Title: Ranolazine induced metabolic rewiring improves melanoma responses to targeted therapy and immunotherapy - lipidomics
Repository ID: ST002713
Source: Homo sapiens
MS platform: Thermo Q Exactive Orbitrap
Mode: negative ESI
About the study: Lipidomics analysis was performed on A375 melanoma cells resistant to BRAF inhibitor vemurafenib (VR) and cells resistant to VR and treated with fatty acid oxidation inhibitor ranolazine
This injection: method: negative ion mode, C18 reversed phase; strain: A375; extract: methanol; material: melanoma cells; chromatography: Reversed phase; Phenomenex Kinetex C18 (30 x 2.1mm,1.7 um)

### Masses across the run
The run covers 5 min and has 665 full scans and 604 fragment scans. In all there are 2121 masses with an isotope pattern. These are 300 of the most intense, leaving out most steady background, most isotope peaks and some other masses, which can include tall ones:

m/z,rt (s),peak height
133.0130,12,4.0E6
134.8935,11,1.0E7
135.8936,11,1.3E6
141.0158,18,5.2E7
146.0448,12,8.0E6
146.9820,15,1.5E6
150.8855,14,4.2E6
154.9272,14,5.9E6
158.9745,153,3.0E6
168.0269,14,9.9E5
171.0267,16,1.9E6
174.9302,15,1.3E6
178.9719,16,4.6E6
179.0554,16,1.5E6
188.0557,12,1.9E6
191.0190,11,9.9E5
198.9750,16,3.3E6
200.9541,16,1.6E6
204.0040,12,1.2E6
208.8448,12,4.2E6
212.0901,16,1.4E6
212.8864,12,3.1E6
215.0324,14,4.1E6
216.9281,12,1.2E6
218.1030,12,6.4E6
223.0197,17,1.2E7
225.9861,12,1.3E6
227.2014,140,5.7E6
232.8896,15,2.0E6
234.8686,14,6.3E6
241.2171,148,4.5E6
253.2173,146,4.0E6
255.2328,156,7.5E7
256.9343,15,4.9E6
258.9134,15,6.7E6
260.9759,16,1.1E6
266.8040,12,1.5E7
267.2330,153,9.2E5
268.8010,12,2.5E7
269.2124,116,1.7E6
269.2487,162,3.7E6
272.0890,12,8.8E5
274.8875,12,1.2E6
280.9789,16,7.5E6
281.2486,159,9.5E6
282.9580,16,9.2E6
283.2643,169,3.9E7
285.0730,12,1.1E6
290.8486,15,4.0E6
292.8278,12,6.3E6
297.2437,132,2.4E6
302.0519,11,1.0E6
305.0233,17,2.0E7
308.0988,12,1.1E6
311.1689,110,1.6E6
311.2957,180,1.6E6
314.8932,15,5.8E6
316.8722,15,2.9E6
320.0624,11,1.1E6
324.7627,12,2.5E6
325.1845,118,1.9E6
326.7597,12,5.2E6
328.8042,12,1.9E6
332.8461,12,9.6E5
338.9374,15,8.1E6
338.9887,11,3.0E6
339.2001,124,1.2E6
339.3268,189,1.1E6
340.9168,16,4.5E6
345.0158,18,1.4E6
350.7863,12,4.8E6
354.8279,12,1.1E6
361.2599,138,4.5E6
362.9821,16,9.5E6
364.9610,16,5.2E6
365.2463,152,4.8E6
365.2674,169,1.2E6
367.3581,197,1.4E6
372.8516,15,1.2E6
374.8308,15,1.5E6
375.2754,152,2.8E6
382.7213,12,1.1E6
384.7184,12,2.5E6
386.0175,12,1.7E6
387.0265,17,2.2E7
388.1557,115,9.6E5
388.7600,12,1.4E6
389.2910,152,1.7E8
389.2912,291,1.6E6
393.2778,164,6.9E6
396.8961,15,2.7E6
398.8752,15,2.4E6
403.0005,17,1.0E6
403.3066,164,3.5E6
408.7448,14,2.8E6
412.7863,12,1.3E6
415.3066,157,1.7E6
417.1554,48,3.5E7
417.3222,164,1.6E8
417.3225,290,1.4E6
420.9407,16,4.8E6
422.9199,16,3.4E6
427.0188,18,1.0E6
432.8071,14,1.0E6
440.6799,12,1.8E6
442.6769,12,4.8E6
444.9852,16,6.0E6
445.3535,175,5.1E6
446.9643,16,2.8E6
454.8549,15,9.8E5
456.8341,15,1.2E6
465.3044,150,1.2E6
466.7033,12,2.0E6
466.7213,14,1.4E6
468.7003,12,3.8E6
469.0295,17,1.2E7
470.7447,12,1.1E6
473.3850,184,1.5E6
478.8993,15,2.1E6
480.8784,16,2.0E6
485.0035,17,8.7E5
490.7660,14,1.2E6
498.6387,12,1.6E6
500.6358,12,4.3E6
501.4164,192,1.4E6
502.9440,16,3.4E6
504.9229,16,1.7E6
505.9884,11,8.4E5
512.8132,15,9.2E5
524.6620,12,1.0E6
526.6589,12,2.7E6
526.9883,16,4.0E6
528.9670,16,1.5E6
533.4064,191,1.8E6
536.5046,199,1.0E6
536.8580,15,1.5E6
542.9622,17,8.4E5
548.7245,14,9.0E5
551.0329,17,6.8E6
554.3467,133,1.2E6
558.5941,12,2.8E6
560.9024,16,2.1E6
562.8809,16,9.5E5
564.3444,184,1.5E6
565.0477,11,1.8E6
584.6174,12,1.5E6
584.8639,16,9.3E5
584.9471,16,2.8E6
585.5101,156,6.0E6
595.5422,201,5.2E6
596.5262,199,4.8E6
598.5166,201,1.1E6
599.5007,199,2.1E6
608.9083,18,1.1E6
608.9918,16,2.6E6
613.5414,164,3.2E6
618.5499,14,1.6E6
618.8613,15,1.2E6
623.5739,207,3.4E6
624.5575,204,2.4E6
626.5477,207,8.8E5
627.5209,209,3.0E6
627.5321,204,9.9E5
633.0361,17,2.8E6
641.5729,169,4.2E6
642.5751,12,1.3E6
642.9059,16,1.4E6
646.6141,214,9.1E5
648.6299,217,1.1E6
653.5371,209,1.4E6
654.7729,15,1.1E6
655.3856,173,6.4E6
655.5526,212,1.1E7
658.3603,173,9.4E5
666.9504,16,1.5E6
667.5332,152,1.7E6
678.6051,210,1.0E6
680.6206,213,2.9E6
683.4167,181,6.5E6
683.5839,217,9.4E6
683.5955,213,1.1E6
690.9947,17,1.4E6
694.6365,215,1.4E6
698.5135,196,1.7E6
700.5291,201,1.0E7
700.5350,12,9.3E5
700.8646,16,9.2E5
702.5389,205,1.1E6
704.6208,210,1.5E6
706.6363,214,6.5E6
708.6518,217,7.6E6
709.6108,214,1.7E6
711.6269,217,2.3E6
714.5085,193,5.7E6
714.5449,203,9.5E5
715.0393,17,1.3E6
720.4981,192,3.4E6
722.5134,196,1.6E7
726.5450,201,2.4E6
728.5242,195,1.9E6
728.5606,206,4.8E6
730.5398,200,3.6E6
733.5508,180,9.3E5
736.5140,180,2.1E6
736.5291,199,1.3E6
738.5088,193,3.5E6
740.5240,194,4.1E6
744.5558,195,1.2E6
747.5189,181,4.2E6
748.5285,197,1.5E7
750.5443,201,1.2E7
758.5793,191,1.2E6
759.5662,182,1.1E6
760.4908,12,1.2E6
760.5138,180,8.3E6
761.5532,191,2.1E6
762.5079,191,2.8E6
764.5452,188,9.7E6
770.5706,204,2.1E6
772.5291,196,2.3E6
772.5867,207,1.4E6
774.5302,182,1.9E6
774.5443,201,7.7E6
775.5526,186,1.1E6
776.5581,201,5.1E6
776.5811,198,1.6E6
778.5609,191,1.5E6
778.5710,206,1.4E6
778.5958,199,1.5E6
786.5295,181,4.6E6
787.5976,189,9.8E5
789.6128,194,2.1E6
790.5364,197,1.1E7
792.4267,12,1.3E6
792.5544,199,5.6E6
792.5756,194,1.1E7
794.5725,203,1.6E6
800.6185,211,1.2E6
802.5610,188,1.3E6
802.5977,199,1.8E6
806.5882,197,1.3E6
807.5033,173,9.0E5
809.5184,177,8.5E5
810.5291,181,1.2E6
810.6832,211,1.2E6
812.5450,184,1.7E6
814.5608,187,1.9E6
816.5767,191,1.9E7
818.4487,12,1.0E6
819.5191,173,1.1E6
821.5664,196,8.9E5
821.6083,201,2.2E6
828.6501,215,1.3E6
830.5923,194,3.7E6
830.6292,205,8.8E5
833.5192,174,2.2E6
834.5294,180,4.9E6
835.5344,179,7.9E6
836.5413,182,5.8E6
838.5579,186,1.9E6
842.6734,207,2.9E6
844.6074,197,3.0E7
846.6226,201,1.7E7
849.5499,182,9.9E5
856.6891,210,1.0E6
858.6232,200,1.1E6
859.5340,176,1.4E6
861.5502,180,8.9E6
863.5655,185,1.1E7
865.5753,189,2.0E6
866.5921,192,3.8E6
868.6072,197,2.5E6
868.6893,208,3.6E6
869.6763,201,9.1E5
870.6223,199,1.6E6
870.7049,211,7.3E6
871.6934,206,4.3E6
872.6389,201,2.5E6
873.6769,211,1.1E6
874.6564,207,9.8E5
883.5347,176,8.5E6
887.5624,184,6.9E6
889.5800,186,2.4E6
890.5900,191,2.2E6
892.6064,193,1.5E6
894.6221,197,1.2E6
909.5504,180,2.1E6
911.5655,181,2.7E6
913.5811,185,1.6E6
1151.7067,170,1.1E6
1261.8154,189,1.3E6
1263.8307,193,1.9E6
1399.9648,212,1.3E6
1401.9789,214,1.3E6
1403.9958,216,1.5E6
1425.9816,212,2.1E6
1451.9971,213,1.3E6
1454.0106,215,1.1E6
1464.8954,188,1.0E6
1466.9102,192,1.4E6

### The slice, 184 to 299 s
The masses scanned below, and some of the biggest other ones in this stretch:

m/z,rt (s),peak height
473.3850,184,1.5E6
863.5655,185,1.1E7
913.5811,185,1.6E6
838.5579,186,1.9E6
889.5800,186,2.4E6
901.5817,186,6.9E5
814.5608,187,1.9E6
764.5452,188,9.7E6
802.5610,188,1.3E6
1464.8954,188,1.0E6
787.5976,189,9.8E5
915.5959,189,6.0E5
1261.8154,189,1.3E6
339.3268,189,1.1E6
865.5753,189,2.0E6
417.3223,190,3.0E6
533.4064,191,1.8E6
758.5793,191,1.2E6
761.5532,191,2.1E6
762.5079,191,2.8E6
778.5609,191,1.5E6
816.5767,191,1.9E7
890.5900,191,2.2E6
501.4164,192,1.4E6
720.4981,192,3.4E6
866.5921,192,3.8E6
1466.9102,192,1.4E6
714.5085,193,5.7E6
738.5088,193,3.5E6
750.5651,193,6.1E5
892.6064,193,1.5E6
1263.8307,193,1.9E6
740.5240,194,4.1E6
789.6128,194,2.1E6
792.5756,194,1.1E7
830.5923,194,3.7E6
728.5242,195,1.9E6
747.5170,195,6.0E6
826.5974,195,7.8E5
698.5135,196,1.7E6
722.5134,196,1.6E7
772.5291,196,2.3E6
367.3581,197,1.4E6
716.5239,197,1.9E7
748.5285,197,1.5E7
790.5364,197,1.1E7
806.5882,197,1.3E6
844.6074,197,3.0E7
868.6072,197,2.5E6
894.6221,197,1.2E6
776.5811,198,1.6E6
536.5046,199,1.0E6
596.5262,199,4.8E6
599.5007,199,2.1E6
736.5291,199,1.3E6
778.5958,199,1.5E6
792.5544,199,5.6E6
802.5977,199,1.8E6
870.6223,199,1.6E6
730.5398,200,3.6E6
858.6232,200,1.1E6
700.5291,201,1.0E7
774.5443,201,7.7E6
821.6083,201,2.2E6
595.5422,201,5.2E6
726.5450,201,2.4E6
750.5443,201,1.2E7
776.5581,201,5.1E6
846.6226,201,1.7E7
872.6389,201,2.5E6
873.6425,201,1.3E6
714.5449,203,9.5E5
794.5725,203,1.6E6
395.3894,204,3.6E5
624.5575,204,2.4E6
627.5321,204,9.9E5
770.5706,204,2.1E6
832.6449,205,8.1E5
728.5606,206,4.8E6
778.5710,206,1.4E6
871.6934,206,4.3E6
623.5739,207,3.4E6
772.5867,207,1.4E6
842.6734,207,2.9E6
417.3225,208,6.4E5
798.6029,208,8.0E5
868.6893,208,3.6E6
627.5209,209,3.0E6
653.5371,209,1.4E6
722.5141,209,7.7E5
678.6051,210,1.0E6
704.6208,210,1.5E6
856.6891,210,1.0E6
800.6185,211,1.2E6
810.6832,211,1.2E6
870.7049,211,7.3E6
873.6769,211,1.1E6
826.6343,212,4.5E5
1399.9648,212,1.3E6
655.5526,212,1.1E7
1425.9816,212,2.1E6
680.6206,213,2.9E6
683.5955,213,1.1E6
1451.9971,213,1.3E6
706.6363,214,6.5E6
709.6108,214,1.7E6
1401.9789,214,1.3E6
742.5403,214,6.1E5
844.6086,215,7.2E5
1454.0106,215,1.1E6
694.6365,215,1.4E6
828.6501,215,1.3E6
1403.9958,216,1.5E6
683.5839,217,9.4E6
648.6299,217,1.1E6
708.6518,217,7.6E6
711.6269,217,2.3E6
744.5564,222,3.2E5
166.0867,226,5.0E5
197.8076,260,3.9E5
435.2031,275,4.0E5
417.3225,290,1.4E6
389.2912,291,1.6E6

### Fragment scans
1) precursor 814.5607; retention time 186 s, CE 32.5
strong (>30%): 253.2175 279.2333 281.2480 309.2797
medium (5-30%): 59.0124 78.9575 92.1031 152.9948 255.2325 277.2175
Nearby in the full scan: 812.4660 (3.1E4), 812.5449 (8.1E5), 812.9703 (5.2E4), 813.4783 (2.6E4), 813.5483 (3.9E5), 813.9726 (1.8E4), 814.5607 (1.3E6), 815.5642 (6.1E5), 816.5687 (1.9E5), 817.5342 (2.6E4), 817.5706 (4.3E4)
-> Ion C44H81NO10P-, likely [M+CH3COO]- of C42H78NO8P; structure open.
Peak assignments:
- 152.9948 C3H6O5P-
- 253.2175 C16H29O2-
- 255.2325 C16H31O2-
- 277.2175 C18H29O2-
- 279.2333 C18H31O2-
- 281.2480 C18H33O2-
- 309.2797 C20H37O2-

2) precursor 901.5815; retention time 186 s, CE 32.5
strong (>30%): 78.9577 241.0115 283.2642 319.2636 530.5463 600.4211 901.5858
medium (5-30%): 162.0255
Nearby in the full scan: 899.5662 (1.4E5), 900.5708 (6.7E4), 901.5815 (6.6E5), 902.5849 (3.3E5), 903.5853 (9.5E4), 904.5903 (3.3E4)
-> The fragments point to phosphatidylinositol: PI 18:0_21:3, C48H87O13P, [M-H]-.
Peak assignments:
- 241.0115 C6H10O8P-
- 283.2642 C18H35O2-
- 319.2636 C21H35O2-
- 901.5858 C48H86O13P- (precursor)

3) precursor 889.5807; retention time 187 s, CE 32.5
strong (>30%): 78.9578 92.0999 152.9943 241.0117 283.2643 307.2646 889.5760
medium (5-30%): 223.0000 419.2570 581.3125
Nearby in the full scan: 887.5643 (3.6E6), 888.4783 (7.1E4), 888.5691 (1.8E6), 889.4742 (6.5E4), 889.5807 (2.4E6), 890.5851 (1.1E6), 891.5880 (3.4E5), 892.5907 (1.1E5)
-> Level 3: PI 18:0_20:2 | C47H87O13P | [M-H]-.
Peak assignments:
- 241.0117 C6H10O8P-
- 283.2643 C18H35O2-
- 307.2646 C20H35O2-
- 419.2570 C21H40O6P-
- 889.5760 C47H86O13P- (precursor)

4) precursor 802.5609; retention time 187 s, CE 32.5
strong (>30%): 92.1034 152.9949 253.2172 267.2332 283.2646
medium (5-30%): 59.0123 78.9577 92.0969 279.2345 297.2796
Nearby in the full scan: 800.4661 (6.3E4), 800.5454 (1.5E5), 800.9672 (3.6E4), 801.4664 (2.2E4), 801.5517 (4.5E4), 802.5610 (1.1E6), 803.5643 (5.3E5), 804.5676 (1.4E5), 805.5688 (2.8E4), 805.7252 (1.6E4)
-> Ion formula probably C43H81NO10P-. This spectrum alone may not be enough to confirm it.
Ranked candidates for C43H82NO10P [M-H]-:
- CCCCCCCCC=CCCCCCCCC(=O)OC(COC(=O)CCCCCCCCCCCCCCCCC)COP(=O)(O)OCCNCC(=O)O: 0.13
- none of these: 0.87
Peak assignments:
- 152.9949 C3H6O5P-
- 253.2172 C16H29O2-
- 267.2332 C17H31O2-
- 283.2646 C18H35O2-
- 297.2796 C19H37O2-

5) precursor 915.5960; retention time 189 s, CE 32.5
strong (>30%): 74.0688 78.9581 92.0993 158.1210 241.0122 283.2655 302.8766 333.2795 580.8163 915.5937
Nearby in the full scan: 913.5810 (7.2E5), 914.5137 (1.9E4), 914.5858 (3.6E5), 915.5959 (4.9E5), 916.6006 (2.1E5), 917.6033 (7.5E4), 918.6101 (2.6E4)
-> [M-H]- of PI 18:0_22:3, C49H89O13P (rule-based lipid annotation).
Peak assignments:
- 78.9581 O3P-
- 241.0122 C6H10O8P-
- 333.2795 C22H37O2-
- 915.5937 C49H88O13P- (precursor)

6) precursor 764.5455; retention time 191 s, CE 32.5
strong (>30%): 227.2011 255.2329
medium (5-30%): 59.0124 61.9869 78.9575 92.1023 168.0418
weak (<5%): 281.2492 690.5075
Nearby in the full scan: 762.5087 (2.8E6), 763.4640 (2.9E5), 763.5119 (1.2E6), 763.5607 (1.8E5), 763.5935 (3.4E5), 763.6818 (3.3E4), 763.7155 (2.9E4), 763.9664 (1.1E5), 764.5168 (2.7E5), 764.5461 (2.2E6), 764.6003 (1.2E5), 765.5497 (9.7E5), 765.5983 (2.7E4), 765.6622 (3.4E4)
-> The fragments point to phosphatidylcholine: PC 14:0_16:0, C38H76NO8P, [M+CH3COO]-.
Peak assignments:
- 227.2011 C14H27O2-
- 255.2329 C16H31O2-
- 281.2492 C18H33O2-
- 690.5075 C37H73NO8P- (C3H6O2 lost)

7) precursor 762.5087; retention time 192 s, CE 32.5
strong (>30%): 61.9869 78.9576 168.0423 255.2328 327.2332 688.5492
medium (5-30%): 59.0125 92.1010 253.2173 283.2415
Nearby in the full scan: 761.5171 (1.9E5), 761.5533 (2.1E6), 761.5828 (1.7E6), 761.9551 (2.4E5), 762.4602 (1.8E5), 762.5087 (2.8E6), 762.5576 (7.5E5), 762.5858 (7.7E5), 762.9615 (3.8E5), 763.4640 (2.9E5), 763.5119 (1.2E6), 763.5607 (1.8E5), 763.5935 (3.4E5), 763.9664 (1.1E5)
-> Lipid: PE 38:6 (C43H74NO8P, [M-H]-).
Peak assignments:
- 168.0423 C4H11NO4P-
- 253.2173 C16H29O2-
- 255.2328 C16H31O2-
- 327.2332 C22H31O2-

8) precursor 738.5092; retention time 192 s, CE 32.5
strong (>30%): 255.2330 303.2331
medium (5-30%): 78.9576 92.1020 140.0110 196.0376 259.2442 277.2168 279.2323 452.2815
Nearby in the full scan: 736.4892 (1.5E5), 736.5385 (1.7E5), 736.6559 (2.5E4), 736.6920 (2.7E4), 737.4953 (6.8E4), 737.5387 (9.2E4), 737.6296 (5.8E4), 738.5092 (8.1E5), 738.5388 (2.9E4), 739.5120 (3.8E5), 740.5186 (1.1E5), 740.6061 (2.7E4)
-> PE 16:0_20:4, C41H74NO8P, [M-H]-; phosphatidylethanolamine by its class-specific fragments.
Peak assignments:
- 140.0110 C2H7NO4P-
- 196.0376 C5H11NO5P-
- 255.2330 C16H31O2-
- 277.2168 C18H29O2-
- 279.2323 C18H31O2-
- 303.2331 C20H31O2-

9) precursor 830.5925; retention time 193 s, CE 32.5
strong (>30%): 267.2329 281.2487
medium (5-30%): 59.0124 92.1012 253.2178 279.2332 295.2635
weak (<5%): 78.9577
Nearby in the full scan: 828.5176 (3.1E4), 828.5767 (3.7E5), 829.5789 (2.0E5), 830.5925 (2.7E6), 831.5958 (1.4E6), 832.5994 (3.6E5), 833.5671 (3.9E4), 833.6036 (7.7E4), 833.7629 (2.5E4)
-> Ion C45H85NO10P-, likely [M+CH3COO]- of C43H82NO8P; structure open.
Peak assignments:
- 253.2178 C16H29O2-
- 267.2329 C17H31O2-
- 279.2332 C18H31O2-
- 281.2487 C18H33O2-
- 295.2635 C19H35O2-

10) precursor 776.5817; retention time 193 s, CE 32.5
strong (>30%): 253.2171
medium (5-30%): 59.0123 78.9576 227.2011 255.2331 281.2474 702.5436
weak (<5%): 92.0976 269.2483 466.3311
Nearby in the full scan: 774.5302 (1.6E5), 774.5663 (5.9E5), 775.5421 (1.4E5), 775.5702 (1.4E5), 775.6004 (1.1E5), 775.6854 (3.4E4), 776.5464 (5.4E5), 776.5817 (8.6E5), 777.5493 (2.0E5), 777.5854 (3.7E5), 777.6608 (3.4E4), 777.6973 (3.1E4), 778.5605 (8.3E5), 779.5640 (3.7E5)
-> Composition C42H83NO9P-; not identified further.
Peak assignments:
- 227.2011 C14H27O2-
- 253.2171 C16H29O2-
- 255.2331 C16H31O2-
- 269.2483 C17H33O2-
- 281.2474 C18H33O2-
- 466.3311 C23H49NO6P-
- 702.5436 C39H77NO7P- (C3H6O2 lost)

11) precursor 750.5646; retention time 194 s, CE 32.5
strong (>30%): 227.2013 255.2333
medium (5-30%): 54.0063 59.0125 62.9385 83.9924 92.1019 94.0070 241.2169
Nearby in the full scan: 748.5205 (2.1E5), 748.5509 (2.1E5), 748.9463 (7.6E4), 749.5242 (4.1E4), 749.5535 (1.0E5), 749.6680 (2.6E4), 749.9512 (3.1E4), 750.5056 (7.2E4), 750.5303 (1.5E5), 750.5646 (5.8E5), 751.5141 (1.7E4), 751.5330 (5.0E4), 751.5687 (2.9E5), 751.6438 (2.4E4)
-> Ion C40H81NO9P-, likely [M+CH3COO]- of C38H78NO7P; structure open.
Peak assignments:
- 227.2013 C14H27O2-
- 241.2169 C15H29O2-
- 255.2333 C16H31O2-

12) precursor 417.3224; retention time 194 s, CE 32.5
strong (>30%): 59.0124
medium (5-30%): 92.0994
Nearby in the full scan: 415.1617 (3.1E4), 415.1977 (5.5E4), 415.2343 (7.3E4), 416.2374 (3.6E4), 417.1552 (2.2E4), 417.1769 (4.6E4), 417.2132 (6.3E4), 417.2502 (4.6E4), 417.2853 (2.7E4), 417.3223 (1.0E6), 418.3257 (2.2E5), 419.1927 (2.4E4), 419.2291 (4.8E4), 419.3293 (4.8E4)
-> Ion formula probably C23H45O6-.

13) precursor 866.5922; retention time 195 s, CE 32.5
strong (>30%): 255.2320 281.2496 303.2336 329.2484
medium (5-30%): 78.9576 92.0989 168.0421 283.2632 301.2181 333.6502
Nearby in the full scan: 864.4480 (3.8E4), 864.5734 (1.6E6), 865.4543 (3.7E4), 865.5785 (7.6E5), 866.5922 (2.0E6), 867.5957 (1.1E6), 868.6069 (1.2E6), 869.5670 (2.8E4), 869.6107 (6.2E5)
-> Composition C46H86NNaO10P-; not identified further. This ion alone may not settle the call.
Peak assignments:
- 255.2320 C16H31O2-
- 283.2632 C18H35O2-
- 303.2336 C20H31O2-
- 329.2484 C22H33O2-

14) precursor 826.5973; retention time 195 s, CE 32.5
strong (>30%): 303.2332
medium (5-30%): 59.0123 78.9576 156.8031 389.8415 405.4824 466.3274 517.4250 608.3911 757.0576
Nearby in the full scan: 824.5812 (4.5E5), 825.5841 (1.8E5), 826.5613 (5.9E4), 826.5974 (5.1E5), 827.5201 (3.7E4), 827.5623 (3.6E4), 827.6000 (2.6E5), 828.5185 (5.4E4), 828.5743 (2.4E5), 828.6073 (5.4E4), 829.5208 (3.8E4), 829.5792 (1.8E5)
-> Composition C46H85NO9P-; not identified further.
Peak assignments:
- 303.2332 C20H31O2-
- 517.4250 C33H57O4-
- 608.3911 C30H59NO9P-

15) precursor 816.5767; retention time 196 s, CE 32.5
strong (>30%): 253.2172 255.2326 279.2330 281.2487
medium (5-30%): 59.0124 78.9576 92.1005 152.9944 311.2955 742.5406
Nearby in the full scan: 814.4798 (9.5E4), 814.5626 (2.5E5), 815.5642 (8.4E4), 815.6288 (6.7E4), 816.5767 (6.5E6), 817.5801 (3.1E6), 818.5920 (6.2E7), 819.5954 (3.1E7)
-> Lipid: PC 34:2 (C42H80NO8P, [M+CH3COO]-).
Peak assignments:
- 253.2172 C16H29O2-
- 255.2326 C16H31O2-
- 279.2330 C18H31O2-
- 281.2487 C18H33O2-
- 311.2955 C20H39O2-
- 742.5406 C41H77NO8P- (C3H6O2 lost)

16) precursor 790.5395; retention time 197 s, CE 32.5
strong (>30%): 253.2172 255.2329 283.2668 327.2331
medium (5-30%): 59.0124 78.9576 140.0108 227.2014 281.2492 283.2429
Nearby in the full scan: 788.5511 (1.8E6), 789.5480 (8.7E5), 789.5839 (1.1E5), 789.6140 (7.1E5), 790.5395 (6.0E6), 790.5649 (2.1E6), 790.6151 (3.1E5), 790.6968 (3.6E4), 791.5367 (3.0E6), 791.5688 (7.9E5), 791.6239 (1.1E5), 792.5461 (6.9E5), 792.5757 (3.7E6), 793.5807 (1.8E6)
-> PE 40:6, C45H78NO8P, [M-H]-; phosphatidylethanolamine by its class-specific fragments.
Peak assignments:
- 140.0108 C2H7NO4P-
- 227.2014 C14H27O2-
- 253.2172 C16H29O2-
- 255.2329 C16H31O2-
- 281.2492 C18H33O2-
- 283.2429 C21H31-
- 327.2331 C22H31O2-

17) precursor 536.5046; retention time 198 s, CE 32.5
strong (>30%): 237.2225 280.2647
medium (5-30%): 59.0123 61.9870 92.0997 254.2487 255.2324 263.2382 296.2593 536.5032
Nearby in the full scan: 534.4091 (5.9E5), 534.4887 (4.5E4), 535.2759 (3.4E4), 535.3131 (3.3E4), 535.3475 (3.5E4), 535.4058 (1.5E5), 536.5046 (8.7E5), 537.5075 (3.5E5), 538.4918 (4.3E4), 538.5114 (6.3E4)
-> Composition C34H66NO3-; not identified further.
Peak assignments:
- 237.2225 C16H29O-
- 254.2487 C16H32NO-
- 255.2324 C16H31O2-
- 263.2382 C18H31O-
- 280.2647 C18H34NO-
- 296.2593 C18H34NO2-
- 536.5032 C34H66NO3- (precursor)

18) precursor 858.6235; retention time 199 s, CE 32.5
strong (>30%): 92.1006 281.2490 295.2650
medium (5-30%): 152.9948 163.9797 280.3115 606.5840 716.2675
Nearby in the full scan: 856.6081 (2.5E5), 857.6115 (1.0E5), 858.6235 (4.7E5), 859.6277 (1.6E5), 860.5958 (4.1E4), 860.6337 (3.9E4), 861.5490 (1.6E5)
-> Composition C47H89NO10P-; not identified further.

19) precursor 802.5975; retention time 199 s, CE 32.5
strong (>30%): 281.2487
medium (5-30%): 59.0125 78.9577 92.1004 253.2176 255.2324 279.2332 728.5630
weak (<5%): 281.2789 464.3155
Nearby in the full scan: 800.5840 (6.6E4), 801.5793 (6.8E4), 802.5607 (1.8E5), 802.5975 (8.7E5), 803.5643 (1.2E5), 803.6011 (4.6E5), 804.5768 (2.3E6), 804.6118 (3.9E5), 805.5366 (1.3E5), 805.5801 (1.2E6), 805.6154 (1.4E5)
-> Composition C44H85NO9P-; not identified further.
Peak assignments:
- 253.2176 C16H29O2-
- 255.2324 C16H31O2-
- 279.2332 C18H31O2-
- 281.2487 C18H33O2-
- 464.3155 C23H47NO6P-

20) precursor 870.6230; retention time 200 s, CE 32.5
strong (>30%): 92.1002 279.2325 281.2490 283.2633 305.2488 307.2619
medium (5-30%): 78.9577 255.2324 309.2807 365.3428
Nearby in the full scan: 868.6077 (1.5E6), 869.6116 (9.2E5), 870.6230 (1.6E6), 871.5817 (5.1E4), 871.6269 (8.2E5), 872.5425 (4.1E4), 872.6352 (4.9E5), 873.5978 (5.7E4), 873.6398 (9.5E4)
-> Ion C48H89NO10P-, likely [M+CH3COO]- of C46H86NO8P; structure open.
Peak assignments:
- 255.2324 C16H31O2-
- 279.2325 C18H31O2-
- 281.2490 C18H33O2-
- 283.2633 C18H35O2-
- 305.2488 C20H33O2-
- 365.3428 C24H45O2-

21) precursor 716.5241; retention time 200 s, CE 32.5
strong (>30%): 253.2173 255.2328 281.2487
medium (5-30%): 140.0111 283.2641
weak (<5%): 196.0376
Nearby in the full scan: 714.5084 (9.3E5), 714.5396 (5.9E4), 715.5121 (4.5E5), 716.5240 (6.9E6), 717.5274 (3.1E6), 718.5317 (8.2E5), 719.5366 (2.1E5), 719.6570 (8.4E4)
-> [M-H]- of PE 34:1, C39H76NO8P (rule-based lipid annotation).
Peak assignments:
- 140.0111 C2H7NO4P-
- 196.0376 C5H11NO5P-
- 253.2173 C16H29O2-
- 255.2328 C16H31O2-
- 281.2487 C18H33O2-
- 283.2641 C18H35O2-

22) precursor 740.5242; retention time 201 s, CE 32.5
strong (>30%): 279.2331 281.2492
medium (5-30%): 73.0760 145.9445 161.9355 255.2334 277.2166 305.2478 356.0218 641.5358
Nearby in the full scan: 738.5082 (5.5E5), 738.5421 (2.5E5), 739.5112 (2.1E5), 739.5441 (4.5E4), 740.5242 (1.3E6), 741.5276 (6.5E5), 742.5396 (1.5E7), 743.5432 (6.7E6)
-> Ion C41H75NO8P-, likely [M-H]- of C41H76NO8P; structure open. Likely class: Glycerophospholipids.
Peak assignments:
- 255.2334 C16H31O2-
- 277.2166 C18H29O2-
- 279.2331 C18H31O2-
- 281.2492 C18H33O2-
- 305.2478 C20H33O2-

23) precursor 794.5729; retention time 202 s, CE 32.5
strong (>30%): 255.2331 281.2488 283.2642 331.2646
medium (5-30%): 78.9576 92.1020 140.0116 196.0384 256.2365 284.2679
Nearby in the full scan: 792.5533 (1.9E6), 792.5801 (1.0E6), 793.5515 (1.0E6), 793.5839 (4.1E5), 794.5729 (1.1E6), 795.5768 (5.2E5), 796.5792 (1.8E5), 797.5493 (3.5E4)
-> [M-H]- of PE 18:0_22:4, C45H82NO8P (rule-based lipid annotation).
Peak assignments:
- 140.0116 C2H7NO4P-
- 196.0384 C5H11NO5P-
- 255.2331 C16H31O2-
- 281.2488 C18H33O2-
- 283.2642 C18H35O2-
- 331.2646 C22H35O2-

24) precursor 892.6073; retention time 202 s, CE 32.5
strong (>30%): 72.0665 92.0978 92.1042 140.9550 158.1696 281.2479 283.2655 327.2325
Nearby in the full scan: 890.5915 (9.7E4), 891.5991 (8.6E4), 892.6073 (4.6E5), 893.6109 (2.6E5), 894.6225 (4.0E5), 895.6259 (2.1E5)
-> Ion formula probably C50H87NO10P-. Some main peaks are unassigned, so the spectrum may be mixed.

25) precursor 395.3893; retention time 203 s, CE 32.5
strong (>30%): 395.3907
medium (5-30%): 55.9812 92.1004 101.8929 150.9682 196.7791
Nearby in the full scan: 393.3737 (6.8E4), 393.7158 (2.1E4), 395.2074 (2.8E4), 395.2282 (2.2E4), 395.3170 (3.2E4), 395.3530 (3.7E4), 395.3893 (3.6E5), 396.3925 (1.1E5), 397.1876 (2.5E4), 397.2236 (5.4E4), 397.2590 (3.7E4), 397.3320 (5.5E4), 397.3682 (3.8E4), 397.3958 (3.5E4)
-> Ion formula probably C26H51O2-.

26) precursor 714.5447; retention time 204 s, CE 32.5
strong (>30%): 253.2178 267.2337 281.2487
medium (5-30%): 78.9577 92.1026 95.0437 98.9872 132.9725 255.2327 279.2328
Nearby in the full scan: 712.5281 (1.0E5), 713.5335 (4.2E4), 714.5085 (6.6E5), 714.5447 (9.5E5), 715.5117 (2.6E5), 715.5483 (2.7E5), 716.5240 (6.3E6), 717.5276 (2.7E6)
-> Ion C40H77NO7P-, likely [M-H]- of C40H78NO7P; structure open.
Peak assignments:
- 253.2178 C16H29O2-
- 255.2327 C16H31O2-
- 279.2328 C18H31O2-
- 281.2487 C18H33O2-

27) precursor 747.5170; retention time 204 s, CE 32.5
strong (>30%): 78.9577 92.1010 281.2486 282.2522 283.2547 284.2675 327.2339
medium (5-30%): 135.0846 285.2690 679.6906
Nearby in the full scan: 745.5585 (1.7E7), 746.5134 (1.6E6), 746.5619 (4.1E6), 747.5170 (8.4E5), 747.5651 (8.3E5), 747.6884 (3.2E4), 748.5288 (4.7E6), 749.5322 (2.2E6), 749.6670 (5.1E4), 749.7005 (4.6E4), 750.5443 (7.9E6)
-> Composition C40H76O10P-; not identified further. This scan alone may not settle the call. Some main peaks are unassigned, so the spectrum may be mixed. The spectrum may be mixed.

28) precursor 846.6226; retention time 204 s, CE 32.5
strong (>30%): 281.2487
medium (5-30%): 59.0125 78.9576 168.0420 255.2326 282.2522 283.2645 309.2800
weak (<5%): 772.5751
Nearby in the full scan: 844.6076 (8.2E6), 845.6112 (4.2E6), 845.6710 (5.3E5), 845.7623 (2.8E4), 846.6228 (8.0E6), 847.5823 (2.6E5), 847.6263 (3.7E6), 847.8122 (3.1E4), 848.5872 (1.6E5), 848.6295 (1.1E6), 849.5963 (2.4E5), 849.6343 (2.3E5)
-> Ion C46H89NO10P-, likely [M+CH3COO]- of C44H86NO8P; structure open.
Peak assignments:
- 168.0420 C4H11NO4P-
- 255.2326 C16H31O2-
- 281.2487 C18H33O2-
- 283.2645 C18H35O2-
- 309.2800 C20H37O2-

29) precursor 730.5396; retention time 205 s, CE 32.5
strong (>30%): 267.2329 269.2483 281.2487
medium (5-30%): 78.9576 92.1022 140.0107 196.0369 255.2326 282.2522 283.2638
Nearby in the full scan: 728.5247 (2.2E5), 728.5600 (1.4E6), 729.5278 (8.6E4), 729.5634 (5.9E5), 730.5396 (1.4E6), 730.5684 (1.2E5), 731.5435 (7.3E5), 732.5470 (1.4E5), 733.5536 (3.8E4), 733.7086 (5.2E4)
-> phosphatidylethanolamine; PE 35:1; C40H78NO8P; [M-H]-.
Peak assignments:
- 140.0107 C2H7NO4P-
- 196.0369 C5H11NO5P-
- 255.2326 C16H31O2-
- 267.2329 C17H31O2-
- 269.2483 C17H33O2-
- 281.2487 C18H33O2-
- 283.2638 C18H35O2-

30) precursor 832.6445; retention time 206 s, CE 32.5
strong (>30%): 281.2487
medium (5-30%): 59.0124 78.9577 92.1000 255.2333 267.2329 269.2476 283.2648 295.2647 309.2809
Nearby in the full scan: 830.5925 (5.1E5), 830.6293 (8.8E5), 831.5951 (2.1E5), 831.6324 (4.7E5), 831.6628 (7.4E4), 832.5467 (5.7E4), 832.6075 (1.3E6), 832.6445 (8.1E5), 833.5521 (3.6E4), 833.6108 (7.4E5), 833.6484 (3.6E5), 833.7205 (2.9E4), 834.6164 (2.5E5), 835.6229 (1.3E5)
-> Composition C46H91NO9P-; not identified further.
Peak assignments:
- 255.2333 C16H31O2-
- 267.2329 C17H31O2-
- 269.2476 C17H33O2-
- 281.2487 C18H33O2-
- 283.2648 C18H35O2-
- 295.2647 C19H35O2-

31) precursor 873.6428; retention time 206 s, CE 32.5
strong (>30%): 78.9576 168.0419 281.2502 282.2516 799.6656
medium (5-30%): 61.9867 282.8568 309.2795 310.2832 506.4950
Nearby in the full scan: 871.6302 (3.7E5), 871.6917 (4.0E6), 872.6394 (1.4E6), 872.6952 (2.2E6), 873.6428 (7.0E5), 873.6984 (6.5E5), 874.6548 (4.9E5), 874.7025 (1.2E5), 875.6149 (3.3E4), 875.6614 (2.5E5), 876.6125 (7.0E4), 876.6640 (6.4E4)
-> Composition C48H91NO10P-; not identified further. The selected precursor is its M+1 isotope peak.

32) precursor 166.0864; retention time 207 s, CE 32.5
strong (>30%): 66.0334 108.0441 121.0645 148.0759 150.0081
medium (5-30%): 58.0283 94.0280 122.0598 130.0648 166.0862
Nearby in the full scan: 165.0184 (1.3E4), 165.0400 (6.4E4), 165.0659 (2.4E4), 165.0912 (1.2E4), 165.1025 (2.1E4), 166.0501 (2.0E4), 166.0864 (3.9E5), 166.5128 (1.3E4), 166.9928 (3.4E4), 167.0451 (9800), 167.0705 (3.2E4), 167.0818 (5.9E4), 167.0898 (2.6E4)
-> Neutral losses: H2O to 148.0759, 2 H2O to 130.0648, CH3NO to 121.0645. No formula scored well. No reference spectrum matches.

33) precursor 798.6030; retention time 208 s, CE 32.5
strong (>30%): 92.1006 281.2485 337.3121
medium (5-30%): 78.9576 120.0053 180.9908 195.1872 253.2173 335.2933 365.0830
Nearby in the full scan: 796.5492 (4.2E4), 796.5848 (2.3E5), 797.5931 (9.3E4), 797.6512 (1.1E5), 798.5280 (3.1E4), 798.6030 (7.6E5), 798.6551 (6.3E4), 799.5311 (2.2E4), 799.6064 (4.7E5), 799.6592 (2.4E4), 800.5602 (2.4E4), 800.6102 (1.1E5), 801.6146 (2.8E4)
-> Ion C45H85NO8P-, likely [M-H]- of C45H86NO8P; structure open.
Peak assignments:
- 180.9908 C4H6O6P-
- 253.2173 C16H29O2-
- 281.2485 C18H33O2-

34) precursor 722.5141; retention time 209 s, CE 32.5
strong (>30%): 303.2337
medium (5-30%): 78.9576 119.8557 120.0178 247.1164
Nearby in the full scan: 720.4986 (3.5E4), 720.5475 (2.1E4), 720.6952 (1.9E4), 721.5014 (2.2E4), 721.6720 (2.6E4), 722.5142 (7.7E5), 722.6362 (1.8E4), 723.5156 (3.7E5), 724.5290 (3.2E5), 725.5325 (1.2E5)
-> Ion C41H73NO7P-, likely [M-H]- of C41H74NO7P; structure open.

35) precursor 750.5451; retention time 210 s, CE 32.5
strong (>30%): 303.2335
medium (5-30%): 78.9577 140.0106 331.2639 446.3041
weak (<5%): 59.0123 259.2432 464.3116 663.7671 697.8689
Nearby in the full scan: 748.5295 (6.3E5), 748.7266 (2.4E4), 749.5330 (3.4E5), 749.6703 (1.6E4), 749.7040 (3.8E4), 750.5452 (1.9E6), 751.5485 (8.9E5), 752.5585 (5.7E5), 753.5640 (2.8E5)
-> Likely the lipid PE O-38:5 (C43H78NO7P, [M-H]-).
Peak assignments:
- 140.0106 C6H4O4-•
- 259.2432 C19H31-
- 303.2335 C20H31O2-
- 331.2639 C22H35O2-
- 446.3041 C23H45NO5P-

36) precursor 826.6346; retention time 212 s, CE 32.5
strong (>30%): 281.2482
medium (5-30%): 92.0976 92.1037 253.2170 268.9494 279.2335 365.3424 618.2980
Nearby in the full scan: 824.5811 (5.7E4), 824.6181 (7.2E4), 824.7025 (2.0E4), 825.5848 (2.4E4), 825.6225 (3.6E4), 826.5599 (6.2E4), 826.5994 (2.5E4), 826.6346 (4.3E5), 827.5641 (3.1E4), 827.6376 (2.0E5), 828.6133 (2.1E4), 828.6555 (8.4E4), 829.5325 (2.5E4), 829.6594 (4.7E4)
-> Ion C47H89NO8P-, likely [M-H]- of C47H90NO8P; structure open.
Peak assignments:
- 253.2170 C16H29O2-
- 279.2335 C18H31O2-
- 281.2482 C18H33O2-
- 365.3424 C24H45O2-

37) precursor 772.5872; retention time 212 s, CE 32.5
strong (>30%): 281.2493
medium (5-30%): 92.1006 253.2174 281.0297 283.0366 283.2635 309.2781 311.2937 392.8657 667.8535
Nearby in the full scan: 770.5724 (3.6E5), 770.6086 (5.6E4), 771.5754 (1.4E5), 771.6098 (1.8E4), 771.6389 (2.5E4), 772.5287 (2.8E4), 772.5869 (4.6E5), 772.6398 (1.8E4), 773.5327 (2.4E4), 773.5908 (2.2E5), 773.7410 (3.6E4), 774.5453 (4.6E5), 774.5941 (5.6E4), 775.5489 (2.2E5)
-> [M-H]- of PE 38:1, C43H84NO8P.
Peak assignments:
- 253.2174 C16H29O2-
- 281.2493 C18H33O2-
- 283.0366 C12H12O6P-
- 283.2635 C18H35O2-

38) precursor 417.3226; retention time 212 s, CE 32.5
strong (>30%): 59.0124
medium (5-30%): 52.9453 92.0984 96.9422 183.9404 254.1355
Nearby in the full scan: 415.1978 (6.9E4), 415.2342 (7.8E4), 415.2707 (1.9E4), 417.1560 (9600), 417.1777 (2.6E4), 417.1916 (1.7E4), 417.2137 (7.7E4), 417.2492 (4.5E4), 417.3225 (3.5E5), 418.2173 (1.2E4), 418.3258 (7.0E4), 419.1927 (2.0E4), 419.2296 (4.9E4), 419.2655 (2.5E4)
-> Ion formula probably C23H45O6-. This scan alone may not settle the call.

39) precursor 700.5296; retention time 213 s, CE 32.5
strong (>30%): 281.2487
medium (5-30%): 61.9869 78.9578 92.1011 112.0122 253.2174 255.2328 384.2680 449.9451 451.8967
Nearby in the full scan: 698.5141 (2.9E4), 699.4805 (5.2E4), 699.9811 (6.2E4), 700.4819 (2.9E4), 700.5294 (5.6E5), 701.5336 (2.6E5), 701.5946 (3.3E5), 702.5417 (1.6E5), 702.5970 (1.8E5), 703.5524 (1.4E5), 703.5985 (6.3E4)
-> Ion C39H75NO7P-, likely [M-H]- of C39H76NO7P; structure open. Likely class: Glycerophospholipids. This scan alone may not settle the call.
Peak assignments:
- 253.2174 C16H29O2-
- 255.2328 C16H31O2-
- 281.2487 C18H33O2-

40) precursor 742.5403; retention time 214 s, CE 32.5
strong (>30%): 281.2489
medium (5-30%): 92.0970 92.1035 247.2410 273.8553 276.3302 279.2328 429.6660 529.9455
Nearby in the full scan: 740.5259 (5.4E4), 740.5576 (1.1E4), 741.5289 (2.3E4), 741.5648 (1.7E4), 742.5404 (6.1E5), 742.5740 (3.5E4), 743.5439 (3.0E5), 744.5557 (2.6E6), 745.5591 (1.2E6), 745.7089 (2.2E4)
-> A weak lead: PE 36:2, C41H78NO8P, [M-H]-.
Peak assignments:
- 279.2328 C18H31O2-
- 281.2489 C18H33O2-

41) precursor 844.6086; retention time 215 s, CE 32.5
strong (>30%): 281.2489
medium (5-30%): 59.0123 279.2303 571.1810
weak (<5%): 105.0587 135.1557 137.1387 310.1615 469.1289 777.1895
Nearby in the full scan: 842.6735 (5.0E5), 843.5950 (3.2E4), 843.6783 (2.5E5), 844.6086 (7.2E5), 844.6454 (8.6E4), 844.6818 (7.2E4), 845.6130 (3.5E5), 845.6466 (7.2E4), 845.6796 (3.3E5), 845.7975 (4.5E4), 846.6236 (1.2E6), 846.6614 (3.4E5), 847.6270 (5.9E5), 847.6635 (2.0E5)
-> Ion formula probably C46H87NO10P-. This scan alone may not settle the call.
Peak assignments:
- 281.2489 C18H33O2-

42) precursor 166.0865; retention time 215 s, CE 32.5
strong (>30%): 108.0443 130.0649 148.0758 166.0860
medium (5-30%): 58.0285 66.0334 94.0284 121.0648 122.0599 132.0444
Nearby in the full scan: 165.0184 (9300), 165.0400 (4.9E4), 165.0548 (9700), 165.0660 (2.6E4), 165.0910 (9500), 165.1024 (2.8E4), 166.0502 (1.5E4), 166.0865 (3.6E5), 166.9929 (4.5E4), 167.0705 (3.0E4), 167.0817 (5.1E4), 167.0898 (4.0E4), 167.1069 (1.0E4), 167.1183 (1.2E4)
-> Neutral losses: H2O to 148.0758, 2 H2O to 130.0649, CH3NO to 121.0648. No formula scored well. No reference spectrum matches.

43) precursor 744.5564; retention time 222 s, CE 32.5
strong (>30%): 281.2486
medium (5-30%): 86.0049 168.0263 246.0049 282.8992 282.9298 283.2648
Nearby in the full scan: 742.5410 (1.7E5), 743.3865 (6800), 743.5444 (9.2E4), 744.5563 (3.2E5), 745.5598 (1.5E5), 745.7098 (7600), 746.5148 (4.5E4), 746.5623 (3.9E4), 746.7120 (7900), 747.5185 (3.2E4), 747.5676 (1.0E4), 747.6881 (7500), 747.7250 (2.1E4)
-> Likely the lipid PE 36:1 (C41H80NO8P, [M-H]-).
Peak assignments:
- 281.2486 C18H33O2-
- 283.2648 C18H35O2-

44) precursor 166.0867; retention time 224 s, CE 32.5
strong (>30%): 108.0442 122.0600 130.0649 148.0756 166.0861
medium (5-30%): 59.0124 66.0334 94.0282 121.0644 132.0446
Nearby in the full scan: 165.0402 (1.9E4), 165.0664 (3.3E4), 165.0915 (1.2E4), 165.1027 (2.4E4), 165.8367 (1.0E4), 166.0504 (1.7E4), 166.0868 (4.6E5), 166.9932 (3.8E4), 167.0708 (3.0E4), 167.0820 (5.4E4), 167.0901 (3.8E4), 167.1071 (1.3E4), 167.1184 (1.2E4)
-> Neutral losses: H2O to 148.0756, 2 H2O to 130.0649, CH3NO to 121.0644. No formula scored well. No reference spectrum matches.

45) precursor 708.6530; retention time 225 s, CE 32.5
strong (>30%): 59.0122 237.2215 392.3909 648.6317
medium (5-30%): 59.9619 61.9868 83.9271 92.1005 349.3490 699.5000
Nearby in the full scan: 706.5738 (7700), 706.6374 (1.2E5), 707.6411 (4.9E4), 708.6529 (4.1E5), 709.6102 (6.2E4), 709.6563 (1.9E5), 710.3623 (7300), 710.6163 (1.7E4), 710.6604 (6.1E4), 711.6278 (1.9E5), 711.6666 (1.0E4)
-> Ion formula probably C44H86NO5-. This scan alone may not settle the call. Some main peaks are unassigned, so the spectrum may be mixed.

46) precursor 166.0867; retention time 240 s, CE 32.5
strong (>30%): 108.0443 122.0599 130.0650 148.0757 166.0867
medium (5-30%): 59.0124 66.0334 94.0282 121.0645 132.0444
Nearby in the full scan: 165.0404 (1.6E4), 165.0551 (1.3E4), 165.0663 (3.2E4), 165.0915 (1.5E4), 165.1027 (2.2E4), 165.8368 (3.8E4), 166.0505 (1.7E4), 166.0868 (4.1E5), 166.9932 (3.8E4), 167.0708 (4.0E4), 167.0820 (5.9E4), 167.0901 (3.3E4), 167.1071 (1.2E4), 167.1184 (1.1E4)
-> Neutral losses: H2O to 148.0757, 2 H2O to 130.0650, CH3NO to 121.0645. No formula scored well. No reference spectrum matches.

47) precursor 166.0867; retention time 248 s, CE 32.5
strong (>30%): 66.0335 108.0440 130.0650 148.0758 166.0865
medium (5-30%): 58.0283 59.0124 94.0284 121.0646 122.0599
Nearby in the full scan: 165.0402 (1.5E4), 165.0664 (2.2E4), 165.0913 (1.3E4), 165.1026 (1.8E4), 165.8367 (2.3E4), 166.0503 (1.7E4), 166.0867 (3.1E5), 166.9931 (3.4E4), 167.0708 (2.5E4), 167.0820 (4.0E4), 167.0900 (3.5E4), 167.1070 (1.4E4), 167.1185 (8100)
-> Neutral losses: H2O to 148.0758, 2 H2O to 130.0650, CH3NO to 121.0646. No formula scored well. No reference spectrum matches.

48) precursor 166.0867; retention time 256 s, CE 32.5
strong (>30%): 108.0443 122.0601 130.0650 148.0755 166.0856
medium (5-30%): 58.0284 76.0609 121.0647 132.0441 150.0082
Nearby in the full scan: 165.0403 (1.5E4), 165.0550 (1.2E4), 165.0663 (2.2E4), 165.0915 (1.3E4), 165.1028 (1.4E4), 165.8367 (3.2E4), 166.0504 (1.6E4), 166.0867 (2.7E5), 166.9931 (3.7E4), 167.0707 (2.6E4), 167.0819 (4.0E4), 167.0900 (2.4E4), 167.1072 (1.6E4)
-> Neutral losses: H2O to 148.0755, 2 H2O to 130.0650, CH3NO to 121.0647. No formula scored well. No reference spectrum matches.

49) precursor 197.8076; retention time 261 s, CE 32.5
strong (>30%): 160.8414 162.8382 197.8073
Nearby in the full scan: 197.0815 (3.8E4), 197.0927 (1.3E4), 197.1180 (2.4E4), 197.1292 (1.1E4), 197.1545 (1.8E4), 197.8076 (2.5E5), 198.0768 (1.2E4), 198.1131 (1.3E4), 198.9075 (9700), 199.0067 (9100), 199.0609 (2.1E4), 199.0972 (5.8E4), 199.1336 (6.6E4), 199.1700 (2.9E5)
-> Likely inorganic or metal-containing ion.

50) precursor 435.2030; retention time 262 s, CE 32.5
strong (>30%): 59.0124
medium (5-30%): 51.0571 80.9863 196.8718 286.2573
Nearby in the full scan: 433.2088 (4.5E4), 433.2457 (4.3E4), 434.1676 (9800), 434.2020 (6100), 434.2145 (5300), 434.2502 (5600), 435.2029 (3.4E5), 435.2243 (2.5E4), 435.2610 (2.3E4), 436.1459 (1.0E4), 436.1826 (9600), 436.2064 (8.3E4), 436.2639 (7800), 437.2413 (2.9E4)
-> Ion formula probably C23H31O8-. This scan alone may not settle the call.

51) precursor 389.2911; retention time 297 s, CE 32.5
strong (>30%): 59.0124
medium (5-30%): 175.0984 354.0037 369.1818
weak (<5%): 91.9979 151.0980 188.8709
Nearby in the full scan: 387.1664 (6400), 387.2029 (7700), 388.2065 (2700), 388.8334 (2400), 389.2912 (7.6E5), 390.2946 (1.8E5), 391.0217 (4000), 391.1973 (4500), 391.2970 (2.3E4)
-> Ion formula probably C21H41O6-.

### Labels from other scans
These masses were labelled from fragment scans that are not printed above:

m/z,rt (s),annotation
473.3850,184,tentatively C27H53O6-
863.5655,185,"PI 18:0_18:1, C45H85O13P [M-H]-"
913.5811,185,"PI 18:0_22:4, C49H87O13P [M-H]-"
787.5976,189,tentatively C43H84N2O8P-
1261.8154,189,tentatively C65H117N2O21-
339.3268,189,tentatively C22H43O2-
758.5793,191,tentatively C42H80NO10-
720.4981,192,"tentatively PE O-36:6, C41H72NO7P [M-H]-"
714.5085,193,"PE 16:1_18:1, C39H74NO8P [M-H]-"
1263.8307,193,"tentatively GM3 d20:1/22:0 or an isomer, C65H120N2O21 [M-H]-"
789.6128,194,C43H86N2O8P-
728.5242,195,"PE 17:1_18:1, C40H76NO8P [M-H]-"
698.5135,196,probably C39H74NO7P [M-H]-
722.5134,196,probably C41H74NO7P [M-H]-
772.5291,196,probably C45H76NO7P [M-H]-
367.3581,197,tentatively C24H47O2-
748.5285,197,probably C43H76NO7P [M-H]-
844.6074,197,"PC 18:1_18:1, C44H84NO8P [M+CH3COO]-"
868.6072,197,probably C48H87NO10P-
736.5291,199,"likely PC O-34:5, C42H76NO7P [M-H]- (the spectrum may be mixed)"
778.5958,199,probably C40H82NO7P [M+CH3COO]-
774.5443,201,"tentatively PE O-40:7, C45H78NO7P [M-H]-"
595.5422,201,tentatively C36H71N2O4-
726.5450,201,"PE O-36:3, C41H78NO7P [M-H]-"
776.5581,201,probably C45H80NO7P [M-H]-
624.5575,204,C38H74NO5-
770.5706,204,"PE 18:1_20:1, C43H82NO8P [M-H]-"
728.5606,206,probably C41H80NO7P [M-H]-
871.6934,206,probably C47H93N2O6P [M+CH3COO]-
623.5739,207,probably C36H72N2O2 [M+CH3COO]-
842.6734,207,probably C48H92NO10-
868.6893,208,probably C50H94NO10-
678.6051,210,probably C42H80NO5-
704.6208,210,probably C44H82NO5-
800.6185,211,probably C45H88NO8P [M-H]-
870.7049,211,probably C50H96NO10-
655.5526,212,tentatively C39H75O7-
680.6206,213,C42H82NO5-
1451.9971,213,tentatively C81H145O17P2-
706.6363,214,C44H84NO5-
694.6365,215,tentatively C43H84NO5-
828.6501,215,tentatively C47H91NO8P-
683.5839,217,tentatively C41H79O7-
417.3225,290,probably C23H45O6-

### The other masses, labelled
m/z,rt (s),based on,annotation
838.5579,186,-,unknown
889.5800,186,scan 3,"PI 18:0_20:2, C47H87O13P [M-H]-"
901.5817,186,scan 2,"PI 18:0_21:3, C48H87O13P [M-H]-"
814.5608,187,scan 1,probably C42H78NO8P [M+CH3COO]-
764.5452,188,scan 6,"PC 14:0_16:0, C38H76NO8P [M+CH3COO]-"
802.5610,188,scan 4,tentatively C43H81NO10P-
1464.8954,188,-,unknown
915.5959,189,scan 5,"PI 18:0_22:3, C49H89O13P [M-H]-"
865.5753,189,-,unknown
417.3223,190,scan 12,tentatively C23H45O6-
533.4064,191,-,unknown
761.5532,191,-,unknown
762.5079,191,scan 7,"PE 38:6, C43H74NO8P [M-H]-"
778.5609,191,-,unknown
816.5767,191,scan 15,"PC 34:2, C42H80NO8P [M+CH3COO]-"
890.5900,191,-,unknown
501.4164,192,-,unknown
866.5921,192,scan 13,probably C46H86NNaO10P-
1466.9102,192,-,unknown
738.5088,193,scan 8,"PE 16:0_20:4, C41H74NO8P [M-H]-"
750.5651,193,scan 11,probably C38H78NO7P [M+CH3COO]-
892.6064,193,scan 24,tentatively C50H87NO10P- (the spectrum may be mixed)
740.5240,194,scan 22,probably C41H76NO8P [M-H]-
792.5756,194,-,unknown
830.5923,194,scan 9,probably C43H82NO8P [M+CH3COO]-
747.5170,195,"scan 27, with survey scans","probably an isotope peak of 746.5136, and not the ion that its scan alone suggests"
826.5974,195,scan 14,C46H85NO9P-
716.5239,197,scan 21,"PE 34:1, C39H76NO8P [M-H]-"
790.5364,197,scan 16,"PE 40:6, C45H78NO8P [M-H]-"
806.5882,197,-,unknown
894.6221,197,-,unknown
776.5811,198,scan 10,C42H83NO9P-
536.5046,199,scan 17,"C34H66NO3-, which with 596.5262 and 599.5007 fits [M-H]- of C34H67NO3"
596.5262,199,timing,probably [M+CH3COO]- of the molecule that gives 536.5046 (C34H67NO3)
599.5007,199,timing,probably [M+NO3]- of the molecule that gives 536.5046 (C34H67NO3)
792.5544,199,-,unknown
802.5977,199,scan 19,C44H85NO9P-
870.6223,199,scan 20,probably C46H86NO8P [M+CH3COO]-
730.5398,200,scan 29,"PE 35:1, C40H78NO8P [M-H]-"
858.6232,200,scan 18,probably C47H89NO10P-
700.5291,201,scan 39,probably C39H76NO7P [M-H]-
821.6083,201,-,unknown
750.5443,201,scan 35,"likely PE O-38:5, C43H78NO7P [M-H]-"
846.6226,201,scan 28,probably C44H86NO8P [M+CH3COO]-
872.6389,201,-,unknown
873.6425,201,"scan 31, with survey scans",probably an isotope peak of 872.6389
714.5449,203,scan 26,probably C40H78NO7P [M-H]-
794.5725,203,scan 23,"PE 18:0_22:4, C45H82NO8P [M-H]-"
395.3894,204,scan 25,tentatively C26H51O2-
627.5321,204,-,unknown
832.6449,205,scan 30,C46H91NO9P-
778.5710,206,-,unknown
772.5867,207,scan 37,"PE 38:1, C43H84NO8P [M-H]-"
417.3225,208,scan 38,tentatively C23H45O6-
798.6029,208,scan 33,probably C45H86NO8P [M-H]-
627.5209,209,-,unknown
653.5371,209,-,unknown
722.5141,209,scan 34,probably C41H74NO7P [M-H]-
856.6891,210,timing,probably [M+HCOO]- of the molecule that gives 870.7049 (C48H93NO8)
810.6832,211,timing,probably [M-H]- of the molecule that gives 870.7049 (C48H93NO8)
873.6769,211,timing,probably [M+NO3]- of the molecule that gives 870.7049 (C48H93NO8)
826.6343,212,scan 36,probably C47H90NO8P [M-H]-
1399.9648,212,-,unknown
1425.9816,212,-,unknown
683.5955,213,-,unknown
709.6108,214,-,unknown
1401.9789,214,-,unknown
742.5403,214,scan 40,"tentatively PE 36:2, C41H78NO8P [M-H]-"
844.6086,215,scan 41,tentatively C46H87NO10P-
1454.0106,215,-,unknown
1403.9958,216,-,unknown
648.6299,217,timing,probably [M-H]- of the molecule that gives 708.6518 (tentatively C42H83NO3)
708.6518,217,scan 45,"tentatively C44H86NO5- (the spectrum may be mixed), which with 648.6299 and 711.6269 fits [M+CH3COO]- of C42H83NO3"
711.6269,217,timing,probably [M+NO3]- of the molecule that gives 708.6518 (tentatively C42H83NO3)
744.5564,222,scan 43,"likely PE 36:1, C41H80NO8P [M-H]-"
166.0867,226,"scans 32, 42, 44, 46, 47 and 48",unknown
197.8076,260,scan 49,probably an inorganic or metal-containing ion
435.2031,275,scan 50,tentatively C23H31O8-
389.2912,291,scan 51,tentatively C21H41O6-

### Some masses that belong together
- At 199 s, 3 masses probably come from one molecule, C34H67NO3: 536.5046 [M-H]-, 596.5262 [M+CH3COO]- and 599.5007 [M+NO3]-.
- At 211 s, 4 masses probably come from one molecule, C48H93NO8: 870.7049 [M+CH3COO]-, 810.6832 [M-H]-, 856.6891 [M+HCOO]- and 873.6769 [M+NO3]-.
- At 217 s, 3 masses probably come from one molecule, C42H83NO3: 708.6518 [M+CH3COO]-, 648.6299 [M-H]- and 711.6269 [M+NO3]-.